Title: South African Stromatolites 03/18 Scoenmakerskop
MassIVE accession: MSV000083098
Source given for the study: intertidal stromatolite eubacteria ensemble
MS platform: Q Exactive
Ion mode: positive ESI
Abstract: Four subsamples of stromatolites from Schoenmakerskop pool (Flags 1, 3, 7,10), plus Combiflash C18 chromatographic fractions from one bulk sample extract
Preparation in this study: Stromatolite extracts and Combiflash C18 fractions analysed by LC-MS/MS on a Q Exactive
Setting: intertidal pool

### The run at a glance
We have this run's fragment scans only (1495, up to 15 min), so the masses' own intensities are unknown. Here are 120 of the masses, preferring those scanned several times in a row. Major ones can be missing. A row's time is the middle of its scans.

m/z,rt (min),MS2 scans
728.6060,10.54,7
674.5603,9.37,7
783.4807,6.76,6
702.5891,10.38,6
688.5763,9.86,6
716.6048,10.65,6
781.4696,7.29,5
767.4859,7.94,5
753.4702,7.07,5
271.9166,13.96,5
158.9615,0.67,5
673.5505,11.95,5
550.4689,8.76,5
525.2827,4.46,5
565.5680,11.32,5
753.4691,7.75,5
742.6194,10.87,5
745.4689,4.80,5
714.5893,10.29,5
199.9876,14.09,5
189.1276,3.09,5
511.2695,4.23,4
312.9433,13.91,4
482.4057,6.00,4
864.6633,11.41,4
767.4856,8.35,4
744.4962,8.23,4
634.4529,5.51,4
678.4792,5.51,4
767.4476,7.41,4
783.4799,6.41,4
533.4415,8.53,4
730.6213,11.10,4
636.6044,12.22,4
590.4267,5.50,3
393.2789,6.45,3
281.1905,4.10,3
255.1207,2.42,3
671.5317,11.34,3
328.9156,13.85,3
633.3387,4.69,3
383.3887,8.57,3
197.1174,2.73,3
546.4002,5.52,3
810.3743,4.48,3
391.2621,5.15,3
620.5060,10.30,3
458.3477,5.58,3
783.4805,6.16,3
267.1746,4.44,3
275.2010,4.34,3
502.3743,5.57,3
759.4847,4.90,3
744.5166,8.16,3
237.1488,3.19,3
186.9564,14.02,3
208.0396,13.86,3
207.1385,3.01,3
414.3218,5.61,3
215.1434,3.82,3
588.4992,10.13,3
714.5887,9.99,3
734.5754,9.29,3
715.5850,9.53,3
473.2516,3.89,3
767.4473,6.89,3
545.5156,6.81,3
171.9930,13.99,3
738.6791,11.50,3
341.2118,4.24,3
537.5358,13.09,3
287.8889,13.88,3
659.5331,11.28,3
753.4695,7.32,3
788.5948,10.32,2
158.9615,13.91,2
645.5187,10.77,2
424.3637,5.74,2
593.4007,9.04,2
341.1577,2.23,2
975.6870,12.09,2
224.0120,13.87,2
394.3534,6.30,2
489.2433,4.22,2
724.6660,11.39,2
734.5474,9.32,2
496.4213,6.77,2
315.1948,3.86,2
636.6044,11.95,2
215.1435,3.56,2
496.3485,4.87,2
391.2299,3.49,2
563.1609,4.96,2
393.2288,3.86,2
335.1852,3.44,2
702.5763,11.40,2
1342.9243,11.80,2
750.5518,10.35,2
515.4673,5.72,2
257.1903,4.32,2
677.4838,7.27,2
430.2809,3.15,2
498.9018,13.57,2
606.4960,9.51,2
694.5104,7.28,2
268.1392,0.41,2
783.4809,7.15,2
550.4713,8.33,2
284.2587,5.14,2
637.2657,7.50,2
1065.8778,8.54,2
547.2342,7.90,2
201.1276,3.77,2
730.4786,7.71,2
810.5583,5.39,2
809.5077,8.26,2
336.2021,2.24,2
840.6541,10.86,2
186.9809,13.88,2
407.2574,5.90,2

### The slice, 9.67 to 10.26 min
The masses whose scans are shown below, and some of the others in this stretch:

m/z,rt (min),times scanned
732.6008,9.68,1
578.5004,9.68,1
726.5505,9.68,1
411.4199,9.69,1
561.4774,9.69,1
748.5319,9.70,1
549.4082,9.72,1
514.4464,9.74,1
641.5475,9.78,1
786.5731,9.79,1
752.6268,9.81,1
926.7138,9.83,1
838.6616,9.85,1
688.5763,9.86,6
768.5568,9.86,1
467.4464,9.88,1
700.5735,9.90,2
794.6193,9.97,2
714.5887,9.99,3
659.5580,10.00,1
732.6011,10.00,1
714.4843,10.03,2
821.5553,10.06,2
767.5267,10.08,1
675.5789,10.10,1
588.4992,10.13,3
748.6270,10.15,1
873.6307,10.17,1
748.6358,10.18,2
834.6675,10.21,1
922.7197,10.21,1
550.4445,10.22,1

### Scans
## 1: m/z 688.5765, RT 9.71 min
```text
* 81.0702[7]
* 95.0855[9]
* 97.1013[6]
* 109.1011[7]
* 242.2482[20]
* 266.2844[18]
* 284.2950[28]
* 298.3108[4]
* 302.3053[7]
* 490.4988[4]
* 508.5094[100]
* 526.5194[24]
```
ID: Tentatively the lipid HexCer 33:0;O2 (C39H77NO8, [M+H]+).
Peaks:
m/z 81.0702 C6H9+
m/z 95.0855 C7H11+
m/z 97.1013 C7H13+
m/z 109.1011 C8H13+
m/z 242.2482 C15H32NO+
m/z 266.2844 C18H36N+
m/z 284.2950 C18H38NO+
m/z 298.3108 C19H40NO+
m/z 302.3053 C18H40NO2+
m/z 490.4988 C33H64NO+
m/z 508.5094 C33H66NO2+
m/z 526.5194 C33H68NO3+

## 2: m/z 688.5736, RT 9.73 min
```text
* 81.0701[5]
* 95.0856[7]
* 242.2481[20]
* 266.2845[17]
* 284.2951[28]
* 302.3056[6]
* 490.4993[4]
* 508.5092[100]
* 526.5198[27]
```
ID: Tentatively the lipid HexCer 33:0;O2 (C39H77NO8, [M+H]+).
Peaks:
m/z 81.0701 C6H9+
m/z 95.0856 C7H11+
m/z 242.2481 C15H32NO+
m/z 266.2845 C18H36N+
m/z 284.2951 C18H38NO+
m/z 302.3056 C18H40NO2+
m/z 490.4993 C33H64NO+
m/z 508.5092 C33H66NO2+
m/z 526.5198 C33H68NO3+

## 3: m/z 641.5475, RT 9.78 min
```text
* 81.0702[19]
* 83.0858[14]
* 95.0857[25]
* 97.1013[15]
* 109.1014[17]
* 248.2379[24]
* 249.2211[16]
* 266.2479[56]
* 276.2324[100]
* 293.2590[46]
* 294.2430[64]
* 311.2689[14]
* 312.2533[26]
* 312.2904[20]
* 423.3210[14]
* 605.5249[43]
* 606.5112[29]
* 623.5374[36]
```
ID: Best ion formula, uncertain: C37H73N2O6+.
Peaks:
m/z 81.0702 C6H9+
m/z 83.0858 C6H11+
m/z 95.0857 C7H11+
m/z 97.1013 C7H13+
m/z 109.1014 C8H13+
m/z 248.2379 C17H30N+
m/z 249.2211 C17H29O+
m/z 266.2479 C17H32NO+
m/z 276.2324 C18H30NO+
m/z 293.2590 C18H33N2O+
m/z 294.2430 C18H32NO2+
m/z 311.2689 C18H35N2O2+
m/z 312.2533 C18H34NO3+
m/z 312.2904 C19H38NO2+
m/z 605.5249 C37H69N2O4+
m/z 606.5112 C37H68NO5+
m/z 623.5374 C37H71N2O5+

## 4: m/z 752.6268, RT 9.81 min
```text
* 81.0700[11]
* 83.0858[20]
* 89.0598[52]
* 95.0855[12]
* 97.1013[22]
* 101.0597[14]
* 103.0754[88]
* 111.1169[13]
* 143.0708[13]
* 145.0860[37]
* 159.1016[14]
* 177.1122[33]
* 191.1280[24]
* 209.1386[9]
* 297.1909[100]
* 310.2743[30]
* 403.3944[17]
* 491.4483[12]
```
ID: By mass alone: 159.1016 C8H15O3+, 145.0860 C7H13O3+, 143.0708 C7H11O3+, 111.1169 C8H15+, 103.0754 C5H11O2+, 101.0597 C5H9O2+, 97.1013 C7H13+, 95.0855 C7H11+, 89.0598 C4H9O2+, 83.0858 C6H11+, 81.0700 C6H9+. Tentative formulas, best first: C41H86NO10+, score 0.14.

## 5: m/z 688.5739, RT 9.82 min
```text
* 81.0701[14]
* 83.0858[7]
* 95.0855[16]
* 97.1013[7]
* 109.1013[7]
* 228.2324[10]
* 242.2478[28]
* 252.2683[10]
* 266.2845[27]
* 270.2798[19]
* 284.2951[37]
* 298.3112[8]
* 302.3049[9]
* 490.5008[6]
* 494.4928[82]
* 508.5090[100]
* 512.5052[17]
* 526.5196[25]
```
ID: Tentatively the lipid HexCer 33:0;O2 (C39H77NO8, [M+H]+).
Peaks:
m/z 81.0701 C6H9+
m/z 83.0858 C6H11+
m/z 95.0855 C7H11+
m/z 97.1013 C7H13+
m/z 109.1013 C8H13+
m/z 228.2324 C14H30NO+
m/z 242.2478 C15H32NO+
m/z 252.2683 C17H34N+
m/z 266.2845 C18H36N+
m/z 270.2798 C17H36NO+
m/z 284.2951 C18H38NO+
m/z 298.3112 C19H40NO+
m/z 302.3049 C18H40NO2+
m/z 494.4928 C32H64NO2+
m/z 508.5090 C33H66NO2+
m/z 512.5052 C32H66NO3+
m/z 526.5196 C33H68NO3+

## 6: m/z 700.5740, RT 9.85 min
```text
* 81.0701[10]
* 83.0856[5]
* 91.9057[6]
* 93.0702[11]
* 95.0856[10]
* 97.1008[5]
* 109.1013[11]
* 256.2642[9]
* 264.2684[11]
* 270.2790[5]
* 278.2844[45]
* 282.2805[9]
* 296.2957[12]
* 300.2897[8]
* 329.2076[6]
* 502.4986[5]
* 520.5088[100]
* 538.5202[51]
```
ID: Tentatively the lipid HexCer 34:1;O2 (C40H77NO8, [M+H]+).
Peaks:
m/z 81.0701 C6H9+
m/z 83.0856 C6H11+
m/z 93.0702 C7H9+
m/z 95.0856 C7H11+
m/z 97.1008 C7H13+
m/z 109.1013 C8H13+
m/z 256.2642 C16H34NO+
m/z 264.2684 C18H34N+
m/z 270.2790 C17H36NO+
m/z 278.2844 C19H36N+
m/z 282.2805 C18H36NO+
m/z 296.2957 C19H38NO+
m/z 300.2897 C18H38NO2+
m/z 502.4986 C34H64NO+
m/z 520.5088 C34H66NO2+
m/z 538.5202 C34H68NO3+

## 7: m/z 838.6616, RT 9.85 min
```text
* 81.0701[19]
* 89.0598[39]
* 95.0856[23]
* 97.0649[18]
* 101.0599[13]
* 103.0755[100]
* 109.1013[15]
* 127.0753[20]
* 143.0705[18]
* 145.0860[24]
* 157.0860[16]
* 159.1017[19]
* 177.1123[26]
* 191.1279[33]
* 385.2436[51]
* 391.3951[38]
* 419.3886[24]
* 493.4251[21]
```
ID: By mass alone: 159.1017 C8H15O3+, 157.0860 C8H13O3+, 145.0860 C7H13O3+, 143.0705 C7H11O3+, 127.0753 C7H11O2+, 109.1013 C8H13+, 103.0755 C5H11O2+, 101.0599 C5H9O2+, 97.0649 C6H9O+, 95.0856 C7H11+, 89.0598 C4H9O2+, 81.0701 C6H9+.

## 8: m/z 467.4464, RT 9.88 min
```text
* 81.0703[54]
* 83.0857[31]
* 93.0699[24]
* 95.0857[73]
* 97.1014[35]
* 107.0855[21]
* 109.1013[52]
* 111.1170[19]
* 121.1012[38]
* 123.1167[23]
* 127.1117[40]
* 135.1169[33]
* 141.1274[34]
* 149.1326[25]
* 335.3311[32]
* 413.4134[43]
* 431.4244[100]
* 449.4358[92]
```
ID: Ion C30H59O3+, likely [M+H]+ of C30H58O3; structure open.
Peaks:
m/z 81.0703 C6H9+
m/z 83.0857 C6H11+
m/z 93.0699 C7H9+
m/z 95.0857 C7H11+
m/z 97.1014 C7H13+
m/z 107.0855 C8H11+
m/z 109.1013 C8H13+
m/z 111.1170 C8H15+
m/z 121.1012 C9H13+
m/z 123.1167 C9H15+
m/z 127.1117 C8H15O+
m/z 135.1169 C10H15+
m/z 141.1274 C9H17O+
m/z 149.1326 C11H17+
m/z 335.3311 C23H43O+
m/z 413.4134 C30H53+
m/z 431.4244 C30H55O+
m/z 449.4358 C30H57O2+

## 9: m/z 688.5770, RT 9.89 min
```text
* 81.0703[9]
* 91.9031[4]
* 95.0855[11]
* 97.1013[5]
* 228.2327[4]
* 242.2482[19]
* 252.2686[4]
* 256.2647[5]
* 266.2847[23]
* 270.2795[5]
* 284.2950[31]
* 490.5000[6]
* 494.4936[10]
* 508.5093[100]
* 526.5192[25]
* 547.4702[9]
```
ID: By mass alone: 95.0855 C7H11+, 81.0703 C6H9+.

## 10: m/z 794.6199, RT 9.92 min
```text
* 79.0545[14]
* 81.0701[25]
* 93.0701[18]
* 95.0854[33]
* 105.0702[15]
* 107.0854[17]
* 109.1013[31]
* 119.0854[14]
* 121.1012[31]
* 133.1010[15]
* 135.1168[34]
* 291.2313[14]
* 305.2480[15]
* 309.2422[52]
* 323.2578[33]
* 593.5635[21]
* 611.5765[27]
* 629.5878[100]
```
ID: By mass alone: 135.1168 C10H15+, 133.1010 C10H13+, 121.1012 C9H13+, 119.0854 C9H11+, 109.1013 C8H13+, 107.0854 C8H11+, 105.0702 C8H9+, 95.0854 C7H11+, 93.0701 C7H9+, 81.0701 C6H9+, 79.0545 C6H7+.

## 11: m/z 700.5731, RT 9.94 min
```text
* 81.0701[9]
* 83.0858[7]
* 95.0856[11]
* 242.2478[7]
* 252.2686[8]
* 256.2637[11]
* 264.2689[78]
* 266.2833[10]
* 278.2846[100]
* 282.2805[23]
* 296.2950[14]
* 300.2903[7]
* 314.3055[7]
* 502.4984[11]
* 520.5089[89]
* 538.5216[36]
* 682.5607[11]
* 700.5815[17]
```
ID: Level 3: HexCer 34:1;O2 | C40H77NO8 | [M+H]+. Sum composition; the individual chains are not resolved.
Peaks:
m/z 81.0701 C6H9+
m/z 83.0858 C6H11+
m/z 95.0856 C7H11+
m/z 242.2478 C15H32NO+
m/z 252.2686 C17H34N+
m/z 256.2637 C16H34NO+
m/z 264.2689 C18H34N+
m/z 278.2846 C19H36N+
m/z 282.2805 C18H36NO+
m/z 296.2950 C19H38NO+
m/z 300.2903 C18H38NO2+
m/z 314.3055 C19H40NO2+
m/z 502.4984 C34H64NO+
m/z 520.5089 C34H66NO2+
m/z 538.5216 C34H68NO3+
m/z 682.5607 C40H76NO7+

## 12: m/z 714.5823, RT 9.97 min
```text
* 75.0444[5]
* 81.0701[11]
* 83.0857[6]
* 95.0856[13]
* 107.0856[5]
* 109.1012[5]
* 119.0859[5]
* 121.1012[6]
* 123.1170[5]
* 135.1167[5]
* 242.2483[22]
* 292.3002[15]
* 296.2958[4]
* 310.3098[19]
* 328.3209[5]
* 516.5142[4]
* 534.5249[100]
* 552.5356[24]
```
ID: Tentative formulas, best first: C48H76NO3+, score 0.68. The first would be C48H72O3 as [M+NH4]+. If C48H76NO3+: peaks explained: 534.5249 C35H68NO2+, 516.5142 C35H66NO+, 328.3209 C20H42NO2+, 310.3098 C20H40NO+, 296.2958 C19H38NO+, 292.3002 C20H38N+, 242.2483 C15H32NO+, 135.1167 C10H15+, 123.1170 C9H15+, 121.1012 C9H13+, 119.0859 C9H11+, 109.1012 C8H13+, 107.0856 C8H11+, 95.0856 C7H11+, 83.0857 C6H11+, 81.0701 C6H9+, 75.0444 C3H7O2+.

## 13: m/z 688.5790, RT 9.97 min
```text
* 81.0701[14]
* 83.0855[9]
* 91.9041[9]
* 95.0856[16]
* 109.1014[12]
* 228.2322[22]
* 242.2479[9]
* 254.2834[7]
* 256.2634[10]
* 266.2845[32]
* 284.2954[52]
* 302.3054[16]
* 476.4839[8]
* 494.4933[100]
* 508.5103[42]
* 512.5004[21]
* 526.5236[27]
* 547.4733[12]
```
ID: By mass alone: 109.1014 C8H13+, 95.0856 C7H11+, 83.0855 C6H11+, 81.0701 C6H9+.

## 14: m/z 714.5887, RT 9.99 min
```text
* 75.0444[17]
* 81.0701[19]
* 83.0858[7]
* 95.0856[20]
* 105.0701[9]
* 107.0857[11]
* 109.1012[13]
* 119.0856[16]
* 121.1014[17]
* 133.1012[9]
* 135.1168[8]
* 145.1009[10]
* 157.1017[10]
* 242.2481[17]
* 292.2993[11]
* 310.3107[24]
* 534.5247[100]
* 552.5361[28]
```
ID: Ion C41H80NO8+, likely [M+H]+ of C41H79NO8; structure open. Likely class: Sphingolipids.
Peaks:
m/z 75.0444 C3H7O2+
m/z 81.0701 C6H9+
m/z 83.0858 C6H11+
m/z 95.0856 C7H11+
m/z 105.0701 C8H9+
m/z 107.0857 C8H11+
m/z 109.1012 C8H13+
m/z 119.0856 C9H11+
m/z 121.1014 C9H13+
m/z 133.1012 C10H13+
m/z 135.1168 C10H15+
m/z 145.1009 C11H13+
m/z 157.1017 C12H13+
m/z 242.2481 C15H32NO+
m/z 292.2993 C20H38N+
m/z 310.3107 C20H40NO+
m/z 534.5247 C35H68NO2+
m/z 552.5361 C35H70NO3+

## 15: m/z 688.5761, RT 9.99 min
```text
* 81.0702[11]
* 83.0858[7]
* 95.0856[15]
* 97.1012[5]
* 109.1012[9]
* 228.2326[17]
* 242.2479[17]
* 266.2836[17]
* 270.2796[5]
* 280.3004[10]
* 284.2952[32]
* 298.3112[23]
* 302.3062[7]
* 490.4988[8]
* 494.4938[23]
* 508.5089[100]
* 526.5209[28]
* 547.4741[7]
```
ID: Tentatively the lipid HexCer 33:0;O2 (C39H77NO8, [M+H]+).
Peaks:
m/z 81.0702 C6H9+
m/z 83.0858 C6H11+
m/z 95.0856 C7H11+
m/z 97.1012 C7H13+
m/z 109.1012 C8H13+
m/z 228.2326 C14H30NO+
m/z 242.2479 C15H32NO+
m/z 266.2836 C18H36N+
m/z 270.2796 C17H36NO+
m/z 280.3004 C19H38N+
m/z 284.2952 C18H38NO+
m/z 298.3112 C19H40NO+
m/z 302.3062 C18H40NO2+
m/z 490.4988 C33H64NO+
m/z 494.4938 C32H64NO2+
m/z 508.5089 C33H66NO2+
m/z 526.5209 C33H68NO3+

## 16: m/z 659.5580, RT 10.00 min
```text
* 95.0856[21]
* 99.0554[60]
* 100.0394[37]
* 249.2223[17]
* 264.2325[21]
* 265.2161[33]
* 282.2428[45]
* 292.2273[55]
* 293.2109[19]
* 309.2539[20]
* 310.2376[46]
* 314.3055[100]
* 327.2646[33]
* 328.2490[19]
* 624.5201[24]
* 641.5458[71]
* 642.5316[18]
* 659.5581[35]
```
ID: Ion C37H75N2O7+; neutral C37H74N2O7, RDBE 2; structure open.
Peaks:
m/z 95.0856 C7H11+
m/z 99.0554 C4H7N2O+
m/z 100.0394 C4H6NO2+
m/z 249.2223 C17H29O+
m/z 264.2325 C17H30NO+
m/z 265.2161 C17H29O2+
m/z 282.2428 C17H32NO2+
m/z 292.2273 C18H30NO2+
m/z 293.2109 C18H29O3+
m/z 309.2539 C18H33N2O2+
m/z 310.2376 C18H32NO3+
m/z 314.3055 C19H40NO2+
m/z 327.2646 C18H35N2O3+
m/z 328.2490 C18H34NO4+
m/z 624.5201 C37H70NO6+
m/z 641.5458 C37H73N2O6+
m/z 642.5316 C37H72NO7+
m/z 659.5581 precursor

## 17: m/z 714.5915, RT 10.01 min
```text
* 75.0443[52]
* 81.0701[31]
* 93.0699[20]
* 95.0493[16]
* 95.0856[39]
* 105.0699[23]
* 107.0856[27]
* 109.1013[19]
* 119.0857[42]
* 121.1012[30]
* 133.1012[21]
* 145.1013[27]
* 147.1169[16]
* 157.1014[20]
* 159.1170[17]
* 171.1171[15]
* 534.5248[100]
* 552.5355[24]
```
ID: Ion C41H80NO8+, likely [M+H]+ of C41H79NO8; structure open. A better scan would help confirm this.
Peaks:
m/z 75.0443 C3H7O2+
m/z 81.0701 C6H9+
m/z 93.0699 C7H9+
m/z 95.0493 C6H7O+
m/z 95.0856 C7H11+
m/z 105.0699 C8H9+
m/z 107.0856 C8H11+
m/z 109.1013 C8H13+
m/z 119.0857 C9H11+
m/z 121.1012 C9H13+
m/z 133.1012 C10H13+
m/z 145.1013 C11H13+
m/z 147.1169 C11H15+
m/z 157.1014 C12H13+
m/z 159.1170 C12H15+
m/z 171.1171 C13H15+
m/z 534.5248 C35H68NO2+
m/z 552.5355 C35H70NO3+

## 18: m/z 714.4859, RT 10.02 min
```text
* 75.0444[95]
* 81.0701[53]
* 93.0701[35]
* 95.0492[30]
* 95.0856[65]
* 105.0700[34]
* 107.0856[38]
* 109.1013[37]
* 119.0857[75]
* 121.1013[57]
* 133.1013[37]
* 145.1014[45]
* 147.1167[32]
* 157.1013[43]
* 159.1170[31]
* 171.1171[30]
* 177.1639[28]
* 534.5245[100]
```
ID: By mass alone: 171.1171 C13H15+, 159.1170 C12H15+, 157.1013 C12H13+, 147.1167 C11H15+, 145.1014 C11H13+, 133.1013 C10H13+, 121.1013 C9H13+, 119.0857 C9H11+, 109.1013 C8H13+, 107.0856 C8H11+, 105.0700 C8H9+, 95.0856 C7H11+, 95.0492 C6H7O+, 93.0701 C7H9+, 81.0701 C6H9+, 75.0444 C3H7O2+.

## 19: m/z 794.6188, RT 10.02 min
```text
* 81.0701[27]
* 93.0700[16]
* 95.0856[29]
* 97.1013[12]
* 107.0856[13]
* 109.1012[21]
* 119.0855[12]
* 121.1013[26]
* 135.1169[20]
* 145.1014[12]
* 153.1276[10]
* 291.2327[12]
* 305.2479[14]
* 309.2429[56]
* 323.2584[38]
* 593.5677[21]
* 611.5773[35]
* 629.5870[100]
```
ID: By mass alone: 153.1276 C10H17O+, 145.1014 C11H13+, 135.1169 C10H15+, 121.1013 C9H13+, 119.0855 C9H11+, 109.1012 C8H13+, 107.0856 C8H11+, 97.1013 C7H13+, 95.0856 C7H11+, 93.0700 C7H9+, 81.0701 C6H9+.

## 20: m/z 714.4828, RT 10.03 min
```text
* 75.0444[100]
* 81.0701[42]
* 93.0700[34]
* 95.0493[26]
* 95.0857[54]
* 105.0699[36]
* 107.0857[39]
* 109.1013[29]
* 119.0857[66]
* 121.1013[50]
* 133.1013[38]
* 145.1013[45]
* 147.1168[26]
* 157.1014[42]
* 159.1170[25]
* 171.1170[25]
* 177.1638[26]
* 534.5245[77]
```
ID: Formula only (level 4): ion C38H68NO11+; adduct uncertain.
Peaks:
m/z 75.0444 C3H7O2+
m/z 81.0701 C6H9+
m/z 93.0700 C7H9+
m/z 95.0493 C6H7O+
m/z 95.0857 C7H11+
m/z 105.0699 C8H9+
m/z 107.0857 C8H11+
m/z 109.1013 C8H13+
m/z 119.0857 C9H11+
m/z 121.1013 C9H13+
m/z 133.1013 C10H13+
m/z 145.1013 C11H13+
m/z 147.1168 C11H15+
m/z 157.1014 C12H13+
m/z 159.1170 C12H15+
m/z 171.1170 C13H15+
m/z 177.1638 C13H21+

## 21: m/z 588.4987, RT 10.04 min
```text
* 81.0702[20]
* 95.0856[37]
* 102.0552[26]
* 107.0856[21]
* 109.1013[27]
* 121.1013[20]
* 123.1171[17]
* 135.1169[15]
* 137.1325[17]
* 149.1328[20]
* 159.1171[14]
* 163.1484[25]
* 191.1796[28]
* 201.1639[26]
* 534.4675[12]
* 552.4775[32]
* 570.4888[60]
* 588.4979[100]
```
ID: Ion C37H66NO4+, likely [M+H]+ of C37H65NO4; structure open. Likely class: Prenol lipids.
Ranked candidates for C37H65NO4 [M+H]+:
15% CC(=O)NCC(O)C(O)C(O)CCC(C)C1CCC2(C)C1CCC1(C)C2CCC2C3(C)CCCC(C)(C)C3CCC21C (in silico)
7% CC(=O)OC(CN)C(O)C(O)CCC(C)C1CCC2(C)C1CCC1(C)C2CCC2C3(C)CCCC(C)(C)C3CCC21C
78% none of these
Peaks:
m/z 81.0702 C6H9+
m/z 95.0856 C7H11+
m/z 102.0552 C4H8NO2+
m/z 107.0856 C8H11+
m/z 109.1013 C8H13+
m/z 121.1013 C9H13+
m/z 123.1171 C9H15+
m/z 135.1169 C10H15+
m/z 137.1325 C10H17+
m/z 149.1328 C11H17+
m/z 159.1171 C12H15+
m/z 163.1484 C12H19+
m/z 191.1796 C14H23+
m/z 201.1639 C15H21+
m/z 534.4675 C37H60NO+
m/z 552.4775 C37H62NO2+
m/z 570.4888 C37H64NO3+
m/z 588.4979 precursor

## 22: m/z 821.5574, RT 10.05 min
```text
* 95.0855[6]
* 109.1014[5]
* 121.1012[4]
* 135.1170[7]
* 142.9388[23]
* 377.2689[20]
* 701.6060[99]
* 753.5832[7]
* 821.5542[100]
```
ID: By mass alone: 135.1170 C10H15+, 109.1014 C8H13+, 95.0855 C7H11+.

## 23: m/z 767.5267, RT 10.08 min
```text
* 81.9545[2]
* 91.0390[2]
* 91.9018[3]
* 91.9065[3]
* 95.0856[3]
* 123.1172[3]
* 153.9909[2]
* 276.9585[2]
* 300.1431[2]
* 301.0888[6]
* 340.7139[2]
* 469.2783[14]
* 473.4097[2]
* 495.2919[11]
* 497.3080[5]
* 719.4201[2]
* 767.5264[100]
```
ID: By mass alone: 123.1172 C9H15+, 95.0856 C7H11+, 91.0390 C3H7O3+.

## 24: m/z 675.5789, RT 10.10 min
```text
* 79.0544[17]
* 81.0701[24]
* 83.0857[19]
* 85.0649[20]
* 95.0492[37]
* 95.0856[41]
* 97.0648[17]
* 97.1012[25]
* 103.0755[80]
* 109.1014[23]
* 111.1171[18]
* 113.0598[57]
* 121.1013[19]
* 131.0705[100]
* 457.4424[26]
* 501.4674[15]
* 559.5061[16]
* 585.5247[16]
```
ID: By mass alone: 131.0705 C6H11O3+, 121.1013 C9H13+, 113.0598 C6H9O2+, 111.1171 C8H15+, 109.1014 C8H13+, 103.0755 C5H11O2+, 97.1012 C7H13+, 97.0648 C6H9O+, 95.0856 C7H11+, 95.0492 C6H7O+, 85.0649 C5H9O+, 83.0857 C6H11+, 81.0701 C6H9+, 79.0544 C6H7+. Tentative formulas, best first: C40H75N4O4+, score 0.19.

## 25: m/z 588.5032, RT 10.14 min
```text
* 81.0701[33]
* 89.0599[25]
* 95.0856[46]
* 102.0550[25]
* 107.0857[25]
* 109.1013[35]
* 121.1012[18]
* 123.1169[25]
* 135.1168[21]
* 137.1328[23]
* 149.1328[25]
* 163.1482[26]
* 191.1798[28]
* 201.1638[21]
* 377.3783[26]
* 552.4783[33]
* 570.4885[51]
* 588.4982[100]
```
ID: By mass alone: 163.1482 C12H19+, 149.1328 C11H17+, 137.1328 C10H17+, 135.1168 C10H15+, 123.1169 C9H15+, 121.1012 C9H13+, 109.1013 C8H13+, 107.0857 C8H11+, 102.0550 C4H8NO2+, 95.0856 C7H11+, 89.0599 C4H9O2+, 81.0701 C6H9+.

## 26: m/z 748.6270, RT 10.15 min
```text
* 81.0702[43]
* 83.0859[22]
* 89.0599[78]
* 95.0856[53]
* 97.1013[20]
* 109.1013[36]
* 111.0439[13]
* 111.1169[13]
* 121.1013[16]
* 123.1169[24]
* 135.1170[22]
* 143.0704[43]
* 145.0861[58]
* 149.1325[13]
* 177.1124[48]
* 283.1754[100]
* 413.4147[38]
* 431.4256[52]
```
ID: By mass alone: 149.1325 C11H17+, 145.0861 C7H13O3+, 143.0704 C7H11O3+, 135.1170 C10H15+, 123.1169 C9H15+, 121.1013 C9H13+, 111.1169 C8H15+, 111.0439 C6H7O2+, 109.1013 C8H13+, 97.1013 C7H13+, 95.0856 C7H11+, 89.0599 C4H9O2+, 83.0859 C6H11+, 81.0702 C6H9+.

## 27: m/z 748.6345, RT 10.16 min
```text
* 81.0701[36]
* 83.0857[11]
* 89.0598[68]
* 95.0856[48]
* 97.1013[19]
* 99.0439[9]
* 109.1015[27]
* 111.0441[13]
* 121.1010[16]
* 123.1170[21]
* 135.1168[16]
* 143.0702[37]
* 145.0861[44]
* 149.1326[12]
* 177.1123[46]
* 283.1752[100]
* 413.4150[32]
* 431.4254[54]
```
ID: By mass alone: 149.1326 C11H17+, 145.0861 C7H13O3+, 143.0702 C7H11O3+, 135.1168 C10H15+, 123.1170 C9H15+, 121.1010 C9H13+, 111.0441 C6H7O2+, 109.1015 C8H13+, 99.0439 C5H7O2+, 97.1013 C7H13+, 95.0856 C7H11+, 89.0598 C4H9O2+, 83.0857 C6H11+, 81.0701 C6H9+.

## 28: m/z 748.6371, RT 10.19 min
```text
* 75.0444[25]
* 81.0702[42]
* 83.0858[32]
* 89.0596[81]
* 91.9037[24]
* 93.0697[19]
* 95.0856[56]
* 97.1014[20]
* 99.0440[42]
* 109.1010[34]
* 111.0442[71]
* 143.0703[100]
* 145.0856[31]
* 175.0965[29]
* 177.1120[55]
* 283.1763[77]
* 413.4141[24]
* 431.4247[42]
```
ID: By mass alone: 143.0703 C7H11O3+, 111.0442 C6H7O2+, 109.1010 C8H13+, 99.0440 C5H7O2+, 97.1014 C7H13+, 95.0856 C7H11+, 93.0697 C7H9+, 89.0596 C4H9O2+, 83.0858 C6H11+, 81.0702 C6H9+, 75.0444 C3H7O2+.

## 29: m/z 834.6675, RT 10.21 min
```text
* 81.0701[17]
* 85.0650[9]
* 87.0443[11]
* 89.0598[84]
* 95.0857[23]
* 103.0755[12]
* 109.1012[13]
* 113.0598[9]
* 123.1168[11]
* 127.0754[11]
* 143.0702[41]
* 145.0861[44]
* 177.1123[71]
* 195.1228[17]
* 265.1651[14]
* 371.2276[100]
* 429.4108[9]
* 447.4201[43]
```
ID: By mass alone: 145.0861 C7H13O3+, 143.0702 C7H11O3+, 127.0754 C7H11O2+, 123.1168 C9H15+, 113.0598 C6H9O2+, 109.1012 C8H13+, 103.0755 C5H11O2+, 95.0857 C7H11+, 89.0598 C4H9O2+, 87.0443 C4H7O2+, 85.0650 C5H9O+, 81.0701 C6H9+.

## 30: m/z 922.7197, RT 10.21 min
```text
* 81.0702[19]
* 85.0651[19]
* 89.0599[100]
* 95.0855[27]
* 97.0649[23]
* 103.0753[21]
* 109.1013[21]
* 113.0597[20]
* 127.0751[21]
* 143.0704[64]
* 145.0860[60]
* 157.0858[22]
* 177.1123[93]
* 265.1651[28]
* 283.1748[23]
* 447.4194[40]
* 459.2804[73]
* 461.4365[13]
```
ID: By mass alone: 157.0858 C8H13O3+, 145.0860 C7H13O3+, 143.0704 C7H11O3+, 113.0597 C6H9O2+, 109.1013 C8H13+, 103.0753 C5H11O2+, 97.0649 C6H9O+, 95.0855 C7H11+, 89.0599 C4H9O2+, 85.0651 C5H9O+, 81.0702 C6H9+.

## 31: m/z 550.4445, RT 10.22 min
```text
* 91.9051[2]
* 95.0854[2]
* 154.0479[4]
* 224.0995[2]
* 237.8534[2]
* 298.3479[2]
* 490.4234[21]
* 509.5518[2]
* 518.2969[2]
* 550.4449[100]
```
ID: Precursor loses C2H4O2 to 490.4234. By mass alone: 95.0854 C7H11+.

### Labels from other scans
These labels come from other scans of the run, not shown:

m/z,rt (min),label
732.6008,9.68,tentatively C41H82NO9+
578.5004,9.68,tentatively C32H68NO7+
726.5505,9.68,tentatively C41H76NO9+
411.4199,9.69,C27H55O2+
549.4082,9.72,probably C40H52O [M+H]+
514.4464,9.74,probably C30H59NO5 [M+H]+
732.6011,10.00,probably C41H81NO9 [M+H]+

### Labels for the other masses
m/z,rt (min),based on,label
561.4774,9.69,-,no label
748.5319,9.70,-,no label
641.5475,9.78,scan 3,tentatively C37H73N2O6+
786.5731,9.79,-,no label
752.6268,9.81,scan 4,no label
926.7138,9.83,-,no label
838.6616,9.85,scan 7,no label
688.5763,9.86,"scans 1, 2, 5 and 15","tentatively HexCer 33:0;O2, C39H77NO8 [M+H]+"
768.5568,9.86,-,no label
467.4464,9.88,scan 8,probably C30H58O3 [M+H]+
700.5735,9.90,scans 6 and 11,"HexCer 34:1;O2, C40H77NO8 [M+H]+"
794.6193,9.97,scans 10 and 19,no label
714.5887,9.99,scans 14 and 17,probably C41H79NO8 [M+H]+
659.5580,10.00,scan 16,C37H75N2O7+
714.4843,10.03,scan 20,C38H68NO11+
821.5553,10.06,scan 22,no label
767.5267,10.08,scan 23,no label
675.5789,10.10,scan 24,no label
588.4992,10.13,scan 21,probably C37H65NO4 [M+H]+
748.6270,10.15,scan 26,no label
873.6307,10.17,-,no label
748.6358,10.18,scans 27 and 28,no label
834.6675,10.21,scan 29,no label
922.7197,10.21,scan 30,no label
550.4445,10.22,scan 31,no label